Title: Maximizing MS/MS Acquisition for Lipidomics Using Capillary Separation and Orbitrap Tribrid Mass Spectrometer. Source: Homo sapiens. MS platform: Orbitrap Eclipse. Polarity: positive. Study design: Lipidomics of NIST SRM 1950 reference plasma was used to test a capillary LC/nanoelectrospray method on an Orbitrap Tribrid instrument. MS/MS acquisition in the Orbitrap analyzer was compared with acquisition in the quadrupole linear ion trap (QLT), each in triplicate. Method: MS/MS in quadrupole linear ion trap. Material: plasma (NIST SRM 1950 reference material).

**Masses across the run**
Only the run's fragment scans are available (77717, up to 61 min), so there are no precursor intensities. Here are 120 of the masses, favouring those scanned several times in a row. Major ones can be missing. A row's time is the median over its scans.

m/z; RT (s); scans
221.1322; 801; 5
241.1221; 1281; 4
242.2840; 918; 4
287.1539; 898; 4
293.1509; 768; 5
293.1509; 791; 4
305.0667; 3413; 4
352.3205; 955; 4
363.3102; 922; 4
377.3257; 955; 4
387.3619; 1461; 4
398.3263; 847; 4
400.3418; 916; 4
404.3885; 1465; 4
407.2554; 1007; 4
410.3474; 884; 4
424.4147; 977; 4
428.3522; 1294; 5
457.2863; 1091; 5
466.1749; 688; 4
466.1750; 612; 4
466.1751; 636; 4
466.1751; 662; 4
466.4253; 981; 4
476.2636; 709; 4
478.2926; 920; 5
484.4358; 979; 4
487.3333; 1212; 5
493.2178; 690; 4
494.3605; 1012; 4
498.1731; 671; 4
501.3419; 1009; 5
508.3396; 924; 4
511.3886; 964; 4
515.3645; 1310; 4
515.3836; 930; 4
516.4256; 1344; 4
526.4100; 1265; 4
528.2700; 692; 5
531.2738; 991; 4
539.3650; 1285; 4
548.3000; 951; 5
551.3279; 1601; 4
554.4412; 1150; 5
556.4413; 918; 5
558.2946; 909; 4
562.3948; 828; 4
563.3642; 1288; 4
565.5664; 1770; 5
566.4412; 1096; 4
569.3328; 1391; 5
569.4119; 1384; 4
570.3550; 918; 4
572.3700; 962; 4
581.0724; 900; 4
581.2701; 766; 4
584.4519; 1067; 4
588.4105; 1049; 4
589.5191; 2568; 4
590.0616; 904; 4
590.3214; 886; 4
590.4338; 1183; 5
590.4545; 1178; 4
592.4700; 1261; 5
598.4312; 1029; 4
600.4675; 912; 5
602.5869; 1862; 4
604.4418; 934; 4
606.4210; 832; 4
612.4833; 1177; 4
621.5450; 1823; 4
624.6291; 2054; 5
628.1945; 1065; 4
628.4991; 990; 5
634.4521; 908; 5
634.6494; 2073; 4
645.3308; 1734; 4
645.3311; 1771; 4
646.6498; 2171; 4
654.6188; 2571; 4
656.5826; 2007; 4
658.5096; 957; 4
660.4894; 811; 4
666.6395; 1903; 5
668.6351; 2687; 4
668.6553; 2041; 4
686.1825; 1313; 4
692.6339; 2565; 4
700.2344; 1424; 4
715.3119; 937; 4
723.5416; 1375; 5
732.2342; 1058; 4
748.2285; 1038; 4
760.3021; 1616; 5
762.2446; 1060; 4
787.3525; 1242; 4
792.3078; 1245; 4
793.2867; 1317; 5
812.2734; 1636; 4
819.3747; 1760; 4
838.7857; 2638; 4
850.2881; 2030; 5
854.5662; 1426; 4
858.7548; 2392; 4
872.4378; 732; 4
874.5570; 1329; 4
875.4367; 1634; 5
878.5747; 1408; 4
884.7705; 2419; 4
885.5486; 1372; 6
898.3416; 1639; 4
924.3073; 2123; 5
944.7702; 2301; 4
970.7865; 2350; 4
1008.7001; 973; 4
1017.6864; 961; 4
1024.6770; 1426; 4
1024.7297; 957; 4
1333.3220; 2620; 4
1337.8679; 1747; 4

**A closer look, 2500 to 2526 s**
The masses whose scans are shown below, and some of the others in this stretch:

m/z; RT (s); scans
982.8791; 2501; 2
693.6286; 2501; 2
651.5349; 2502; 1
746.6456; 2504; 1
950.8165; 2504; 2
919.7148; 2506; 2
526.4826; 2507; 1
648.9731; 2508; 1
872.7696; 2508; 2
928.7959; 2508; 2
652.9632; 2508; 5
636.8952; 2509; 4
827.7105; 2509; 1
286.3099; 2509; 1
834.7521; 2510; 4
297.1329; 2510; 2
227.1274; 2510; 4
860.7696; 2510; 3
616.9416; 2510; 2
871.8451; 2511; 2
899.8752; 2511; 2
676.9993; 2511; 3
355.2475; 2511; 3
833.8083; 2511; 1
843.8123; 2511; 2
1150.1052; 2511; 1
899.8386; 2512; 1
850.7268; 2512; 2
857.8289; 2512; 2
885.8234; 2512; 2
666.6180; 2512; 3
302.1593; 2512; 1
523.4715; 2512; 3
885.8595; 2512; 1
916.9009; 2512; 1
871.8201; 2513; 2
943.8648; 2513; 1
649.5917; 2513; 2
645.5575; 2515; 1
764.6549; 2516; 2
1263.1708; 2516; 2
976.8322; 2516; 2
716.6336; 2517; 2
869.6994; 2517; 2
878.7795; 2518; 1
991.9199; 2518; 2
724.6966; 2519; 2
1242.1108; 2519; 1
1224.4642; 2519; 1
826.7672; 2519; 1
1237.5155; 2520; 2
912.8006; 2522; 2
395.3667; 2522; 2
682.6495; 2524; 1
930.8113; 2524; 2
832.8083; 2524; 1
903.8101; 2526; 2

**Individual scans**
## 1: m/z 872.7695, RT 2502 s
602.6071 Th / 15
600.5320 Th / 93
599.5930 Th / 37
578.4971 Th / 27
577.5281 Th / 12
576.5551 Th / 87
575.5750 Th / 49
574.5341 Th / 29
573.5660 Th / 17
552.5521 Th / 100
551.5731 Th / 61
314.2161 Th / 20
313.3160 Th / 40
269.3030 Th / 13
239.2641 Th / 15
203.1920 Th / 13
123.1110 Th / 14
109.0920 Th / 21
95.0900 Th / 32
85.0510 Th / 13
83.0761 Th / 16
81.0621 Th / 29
Tentative composition C55H102NO6+.

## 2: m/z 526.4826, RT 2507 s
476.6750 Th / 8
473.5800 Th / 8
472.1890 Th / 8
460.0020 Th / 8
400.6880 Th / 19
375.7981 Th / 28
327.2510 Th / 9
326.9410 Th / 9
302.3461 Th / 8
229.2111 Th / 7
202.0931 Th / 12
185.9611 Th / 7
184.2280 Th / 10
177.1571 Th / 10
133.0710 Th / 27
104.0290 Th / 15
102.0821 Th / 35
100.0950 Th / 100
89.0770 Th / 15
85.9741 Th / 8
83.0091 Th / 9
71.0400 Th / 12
Tentative composition C32H64NO4+. Much of the strong signal is not assigned to this ion.

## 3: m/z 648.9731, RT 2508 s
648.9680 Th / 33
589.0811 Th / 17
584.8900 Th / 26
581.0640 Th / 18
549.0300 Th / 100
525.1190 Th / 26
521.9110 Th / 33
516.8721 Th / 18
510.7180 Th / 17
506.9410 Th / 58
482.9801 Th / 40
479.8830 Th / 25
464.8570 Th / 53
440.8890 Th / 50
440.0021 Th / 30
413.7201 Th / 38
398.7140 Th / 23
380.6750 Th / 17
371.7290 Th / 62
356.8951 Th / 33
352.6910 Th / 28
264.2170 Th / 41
Reads as inorganic or metal-containing ion. Confidence 0.65.

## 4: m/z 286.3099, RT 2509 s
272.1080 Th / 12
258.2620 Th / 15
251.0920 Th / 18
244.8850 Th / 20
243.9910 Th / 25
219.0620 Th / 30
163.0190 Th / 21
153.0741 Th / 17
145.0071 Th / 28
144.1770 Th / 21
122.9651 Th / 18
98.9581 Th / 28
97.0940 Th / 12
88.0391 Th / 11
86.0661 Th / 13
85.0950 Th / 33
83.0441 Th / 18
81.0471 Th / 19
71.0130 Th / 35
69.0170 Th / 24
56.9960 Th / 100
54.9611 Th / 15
Unassigned.

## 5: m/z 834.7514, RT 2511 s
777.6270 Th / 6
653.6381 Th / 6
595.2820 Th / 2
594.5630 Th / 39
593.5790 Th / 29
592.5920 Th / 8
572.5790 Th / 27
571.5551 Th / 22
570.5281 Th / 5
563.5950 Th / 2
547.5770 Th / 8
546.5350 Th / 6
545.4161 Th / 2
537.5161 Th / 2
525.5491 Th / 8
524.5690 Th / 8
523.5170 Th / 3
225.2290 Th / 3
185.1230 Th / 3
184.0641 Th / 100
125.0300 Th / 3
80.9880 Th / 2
Tentative composition C52H100NO6+. This scan alone may not settle the call.

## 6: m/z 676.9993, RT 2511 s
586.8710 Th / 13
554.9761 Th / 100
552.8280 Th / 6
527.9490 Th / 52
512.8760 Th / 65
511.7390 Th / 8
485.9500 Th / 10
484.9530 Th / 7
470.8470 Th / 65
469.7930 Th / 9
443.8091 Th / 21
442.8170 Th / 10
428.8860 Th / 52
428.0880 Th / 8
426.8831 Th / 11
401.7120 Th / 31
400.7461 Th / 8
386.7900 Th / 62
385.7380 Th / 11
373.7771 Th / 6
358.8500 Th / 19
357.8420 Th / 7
Reads as inorganic or metal-containing ion. Confidence 0.65.

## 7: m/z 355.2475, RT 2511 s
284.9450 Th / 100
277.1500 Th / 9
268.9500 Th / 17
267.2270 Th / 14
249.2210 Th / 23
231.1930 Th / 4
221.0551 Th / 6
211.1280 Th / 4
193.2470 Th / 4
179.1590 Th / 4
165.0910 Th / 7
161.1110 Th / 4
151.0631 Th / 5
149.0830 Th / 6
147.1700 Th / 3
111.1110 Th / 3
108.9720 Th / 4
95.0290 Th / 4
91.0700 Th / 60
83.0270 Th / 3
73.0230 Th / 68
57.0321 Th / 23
Reads as siloxane background ion. This scan alone may not settle the call. Confidence 0.93.

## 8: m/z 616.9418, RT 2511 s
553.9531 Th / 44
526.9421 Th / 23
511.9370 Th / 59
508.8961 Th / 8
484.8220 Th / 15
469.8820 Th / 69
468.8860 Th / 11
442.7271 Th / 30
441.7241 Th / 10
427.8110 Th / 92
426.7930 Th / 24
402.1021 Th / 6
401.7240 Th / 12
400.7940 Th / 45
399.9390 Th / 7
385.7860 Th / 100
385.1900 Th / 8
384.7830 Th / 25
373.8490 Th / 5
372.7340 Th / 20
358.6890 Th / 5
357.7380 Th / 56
Reads as inorganic or metal-containing ion. Confidence 0.65.

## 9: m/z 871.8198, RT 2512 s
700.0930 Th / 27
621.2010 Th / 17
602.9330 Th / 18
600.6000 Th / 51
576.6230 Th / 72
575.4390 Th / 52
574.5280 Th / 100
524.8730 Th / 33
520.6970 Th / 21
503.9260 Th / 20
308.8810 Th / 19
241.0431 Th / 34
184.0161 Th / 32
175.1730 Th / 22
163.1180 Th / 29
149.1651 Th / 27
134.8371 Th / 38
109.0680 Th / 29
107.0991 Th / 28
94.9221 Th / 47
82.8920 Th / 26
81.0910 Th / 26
Unknown.

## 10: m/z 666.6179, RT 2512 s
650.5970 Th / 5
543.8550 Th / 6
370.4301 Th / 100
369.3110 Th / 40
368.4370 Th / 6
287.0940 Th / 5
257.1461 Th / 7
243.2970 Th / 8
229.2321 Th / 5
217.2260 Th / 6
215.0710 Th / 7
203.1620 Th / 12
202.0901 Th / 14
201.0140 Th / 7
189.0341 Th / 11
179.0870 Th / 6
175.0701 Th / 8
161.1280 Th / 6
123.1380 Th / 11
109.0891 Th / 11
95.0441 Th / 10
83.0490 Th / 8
No confident match or formula.

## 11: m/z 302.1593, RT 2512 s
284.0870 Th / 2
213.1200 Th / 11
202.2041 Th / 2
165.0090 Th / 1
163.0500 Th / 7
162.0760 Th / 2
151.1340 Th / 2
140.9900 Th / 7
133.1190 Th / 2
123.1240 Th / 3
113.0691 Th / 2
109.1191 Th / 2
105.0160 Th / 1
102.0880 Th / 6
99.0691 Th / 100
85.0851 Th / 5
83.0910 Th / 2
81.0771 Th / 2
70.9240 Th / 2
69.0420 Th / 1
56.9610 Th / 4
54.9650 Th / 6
The ion is C14H24NO6+. This scan alone may not settle the call.

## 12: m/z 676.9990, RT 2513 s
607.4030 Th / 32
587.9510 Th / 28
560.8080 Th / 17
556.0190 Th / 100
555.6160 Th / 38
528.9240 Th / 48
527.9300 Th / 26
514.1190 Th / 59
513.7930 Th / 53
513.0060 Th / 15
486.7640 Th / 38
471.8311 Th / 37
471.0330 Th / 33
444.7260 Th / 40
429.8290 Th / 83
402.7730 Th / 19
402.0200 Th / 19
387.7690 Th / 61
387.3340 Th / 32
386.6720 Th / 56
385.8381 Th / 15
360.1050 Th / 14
Reads as inorganic or metal-containing ion. Confidence 0.65.

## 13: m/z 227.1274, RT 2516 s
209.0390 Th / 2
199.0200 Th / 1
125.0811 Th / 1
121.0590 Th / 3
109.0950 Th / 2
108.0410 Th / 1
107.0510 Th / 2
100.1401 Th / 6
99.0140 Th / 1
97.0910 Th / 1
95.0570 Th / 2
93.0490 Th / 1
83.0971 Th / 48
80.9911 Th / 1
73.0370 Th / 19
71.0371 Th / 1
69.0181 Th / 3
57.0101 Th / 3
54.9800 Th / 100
Tentative composition C12H19O4+. This scan alone may not settle the call. Much of the strong signal is not assigned to this ion.

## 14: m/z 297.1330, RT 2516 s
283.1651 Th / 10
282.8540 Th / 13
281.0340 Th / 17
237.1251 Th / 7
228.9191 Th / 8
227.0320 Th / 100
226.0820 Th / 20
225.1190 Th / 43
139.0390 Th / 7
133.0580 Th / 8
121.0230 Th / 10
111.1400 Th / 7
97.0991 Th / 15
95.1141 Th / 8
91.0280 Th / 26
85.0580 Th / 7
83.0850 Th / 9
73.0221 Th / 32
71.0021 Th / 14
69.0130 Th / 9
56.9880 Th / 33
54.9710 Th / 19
No annotation.

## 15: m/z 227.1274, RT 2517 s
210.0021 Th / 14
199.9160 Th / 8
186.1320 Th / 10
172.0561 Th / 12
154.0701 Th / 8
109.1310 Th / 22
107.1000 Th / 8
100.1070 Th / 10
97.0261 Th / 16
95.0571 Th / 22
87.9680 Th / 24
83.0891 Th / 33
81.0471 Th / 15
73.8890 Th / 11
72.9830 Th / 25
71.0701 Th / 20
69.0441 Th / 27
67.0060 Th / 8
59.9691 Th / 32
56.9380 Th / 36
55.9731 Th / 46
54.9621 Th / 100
The ion is C12H19O4+. This scan alone may not settle the call. Much of the strong signal is not assigned to this ion.

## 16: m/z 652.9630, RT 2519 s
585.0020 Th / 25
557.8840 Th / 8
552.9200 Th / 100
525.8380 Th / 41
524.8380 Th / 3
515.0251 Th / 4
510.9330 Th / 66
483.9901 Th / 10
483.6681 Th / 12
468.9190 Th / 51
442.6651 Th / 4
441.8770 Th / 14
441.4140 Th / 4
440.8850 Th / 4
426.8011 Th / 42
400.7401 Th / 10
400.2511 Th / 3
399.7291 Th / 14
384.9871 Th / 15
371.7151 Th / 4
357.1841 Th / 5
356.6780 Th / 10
Reads as inorganic or metal-containing ion. Confidence 0.65.

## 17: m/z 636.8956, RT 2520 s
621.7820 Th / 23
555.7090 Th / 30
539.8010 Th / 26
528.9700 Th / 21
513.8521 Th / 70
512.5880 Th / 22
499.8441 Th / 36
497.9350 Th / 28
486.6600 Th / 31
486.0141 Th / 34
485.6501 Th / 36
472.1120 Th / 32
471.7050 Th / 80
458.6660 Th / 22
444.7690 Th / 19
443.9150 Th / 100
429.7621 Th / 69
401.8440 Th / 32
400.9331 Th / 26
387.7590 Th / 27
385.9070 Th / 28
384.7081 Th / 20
Reads as inorganic or metal-containing ion. Confidence 0.65.

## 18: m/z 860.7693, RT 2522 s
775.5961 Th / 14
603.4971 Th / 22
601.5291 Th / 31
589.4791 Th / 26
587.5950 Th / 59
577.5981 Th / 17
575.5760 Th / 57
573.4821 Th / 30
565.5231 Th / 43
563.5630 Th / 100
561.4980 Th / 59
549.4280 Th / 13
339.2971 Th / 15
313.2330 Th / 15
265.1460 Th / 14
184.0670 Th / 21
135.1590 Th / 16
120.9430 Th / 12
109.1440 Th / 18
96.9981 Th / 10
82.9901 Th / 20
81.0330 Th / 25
Tentative composition C54H102NO6+.

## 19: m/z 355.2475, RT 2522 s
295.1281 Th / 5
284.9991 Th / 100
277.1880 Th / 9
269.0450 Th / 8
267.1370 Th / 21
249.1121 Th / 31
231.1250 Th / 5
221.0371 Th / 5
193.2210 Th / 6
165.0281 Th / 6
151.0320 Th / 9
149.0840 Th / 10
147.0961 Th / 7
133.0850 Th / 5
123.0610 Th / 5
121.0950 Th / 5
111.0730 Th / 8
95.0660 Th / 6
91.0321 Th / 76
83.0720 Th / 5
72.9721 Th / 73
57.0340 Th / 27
Reads as siloxane background ion. This scan alone may not settle the call. Confidence 0.93.

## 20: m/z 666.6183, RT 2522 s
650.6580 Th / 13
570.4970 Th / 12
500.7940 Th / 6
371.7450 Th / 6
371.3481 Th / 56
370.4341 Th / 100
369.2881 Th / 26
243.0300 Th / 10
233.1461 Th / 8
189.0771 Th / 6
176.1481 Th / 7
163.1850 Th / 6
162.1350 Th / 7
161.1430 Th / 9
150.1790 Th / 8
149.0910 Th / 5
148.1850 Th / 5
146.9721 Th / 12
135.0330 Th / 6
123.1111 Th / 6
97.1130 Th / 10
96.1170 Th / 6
The ion is C45H80NO2+. This scan alone may not settle the call. Much of the strong signal is not assigned to this ion.

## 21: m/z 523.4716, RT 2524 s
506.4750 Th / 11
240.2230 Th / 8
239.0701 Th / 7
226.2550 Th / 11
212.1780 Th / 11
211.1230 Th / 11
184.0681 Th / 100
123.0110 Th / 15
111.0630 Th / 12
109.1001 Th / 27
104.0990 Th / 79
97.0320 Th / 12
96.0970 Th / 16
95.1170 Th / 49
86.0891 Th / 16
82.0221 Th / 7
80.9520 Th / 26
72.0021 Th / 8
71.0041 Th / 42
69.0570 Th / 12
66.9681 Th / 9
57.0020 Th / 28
The ion is C33H63O4+. This scan alone may not settle the call. Much of the strong signal is not assigned to this ion.

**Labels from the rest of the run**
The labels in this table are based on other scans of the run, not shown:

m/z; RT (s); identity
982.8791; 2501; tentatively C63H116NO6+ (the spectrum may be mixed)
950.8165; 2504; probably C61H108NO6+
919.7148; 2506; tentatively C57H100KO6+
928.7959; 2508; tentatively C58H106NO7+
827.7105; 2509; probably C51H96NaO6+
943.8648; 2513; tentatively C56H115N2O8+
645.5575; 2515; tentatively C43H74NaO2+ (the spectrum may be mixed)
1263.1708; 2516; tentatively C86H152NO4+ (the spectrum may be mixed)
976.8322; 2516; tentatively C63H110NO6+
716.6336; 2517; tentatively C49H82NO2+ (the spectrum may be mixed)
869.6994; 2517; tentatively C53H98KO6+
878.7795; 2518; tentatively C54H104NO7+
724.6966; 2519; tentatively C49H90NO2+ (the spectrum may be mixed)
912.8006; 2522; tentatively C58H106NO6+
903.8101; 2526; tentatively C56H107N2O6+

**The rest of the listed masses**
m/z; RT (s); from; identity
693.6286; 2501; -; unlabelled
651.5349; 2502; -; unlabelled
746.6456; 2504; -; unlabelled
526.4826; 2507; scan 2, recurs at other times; tentatively C32H64NO4+ (the spectrum may be mixed) (perhaps background, or a peak's tail)
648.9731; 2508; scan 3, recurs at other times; probably an inorganic or metal-containing ion (perhaps background, or a peak's tail)
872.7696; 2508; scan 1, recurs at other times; tentatively C55H102NO6+ (perhaps background, or a peak's tail)
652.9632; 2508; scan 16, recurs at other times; probably an inorganic or metal-containing ion (perhaps background, or a peak's tail)
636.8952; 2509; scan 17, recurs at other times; probably an inorganic or metal-containing ion (perhaps background, or a peak's tail)
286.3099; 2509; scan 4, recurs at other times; unlabelled (perhaps background, or a peak's tail)
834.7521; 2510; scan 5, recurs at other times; tentatively C52H100NO6+ (perhaps background, or a peak's tail)
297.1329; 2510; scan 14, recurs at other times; unlabelled (perhaps background, or a peak's tail)
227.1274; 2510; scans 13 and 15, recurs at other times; tentatively C12H19O4+ (the spectrum may be mixed) (perhaps background, or a peak's tail)
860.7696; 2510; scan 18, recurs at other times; tentatively C54H102NO6+ (perhaps background, or a peak's tail)
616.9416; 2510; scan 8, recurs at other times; probably an inorganic or metal-containing ion (perhaps background, or a peak's tail)
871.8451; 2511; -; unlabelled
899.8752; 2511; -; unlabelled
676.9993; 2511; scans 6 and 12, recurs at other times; probably an inorganic or metal-containing ion (perhaps background, or a peak's tail)
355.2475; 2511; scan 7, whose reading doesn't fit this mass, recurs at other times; unlabelled (perhaps background, or a peak's tail)
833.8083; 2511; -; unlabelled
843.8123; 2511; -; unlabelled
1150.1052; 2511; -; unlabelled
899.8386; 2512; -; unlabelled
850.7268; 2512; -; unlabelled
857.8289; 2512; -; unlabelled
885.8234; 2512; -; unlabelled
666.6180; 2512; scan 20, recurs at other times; probably C45H80NO2+ (the spectrum may be mixed) (perhaps background, or a peak's tail)
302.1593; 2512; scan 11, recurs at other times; probably C14H24NO6+ (perhaps background, or a peak's tail)
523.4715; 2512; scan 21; probably C33H63O4+ (the spectrum may be mixed)
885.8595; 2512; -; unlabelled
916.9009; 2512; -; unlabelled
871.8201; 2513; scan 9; unlabelled
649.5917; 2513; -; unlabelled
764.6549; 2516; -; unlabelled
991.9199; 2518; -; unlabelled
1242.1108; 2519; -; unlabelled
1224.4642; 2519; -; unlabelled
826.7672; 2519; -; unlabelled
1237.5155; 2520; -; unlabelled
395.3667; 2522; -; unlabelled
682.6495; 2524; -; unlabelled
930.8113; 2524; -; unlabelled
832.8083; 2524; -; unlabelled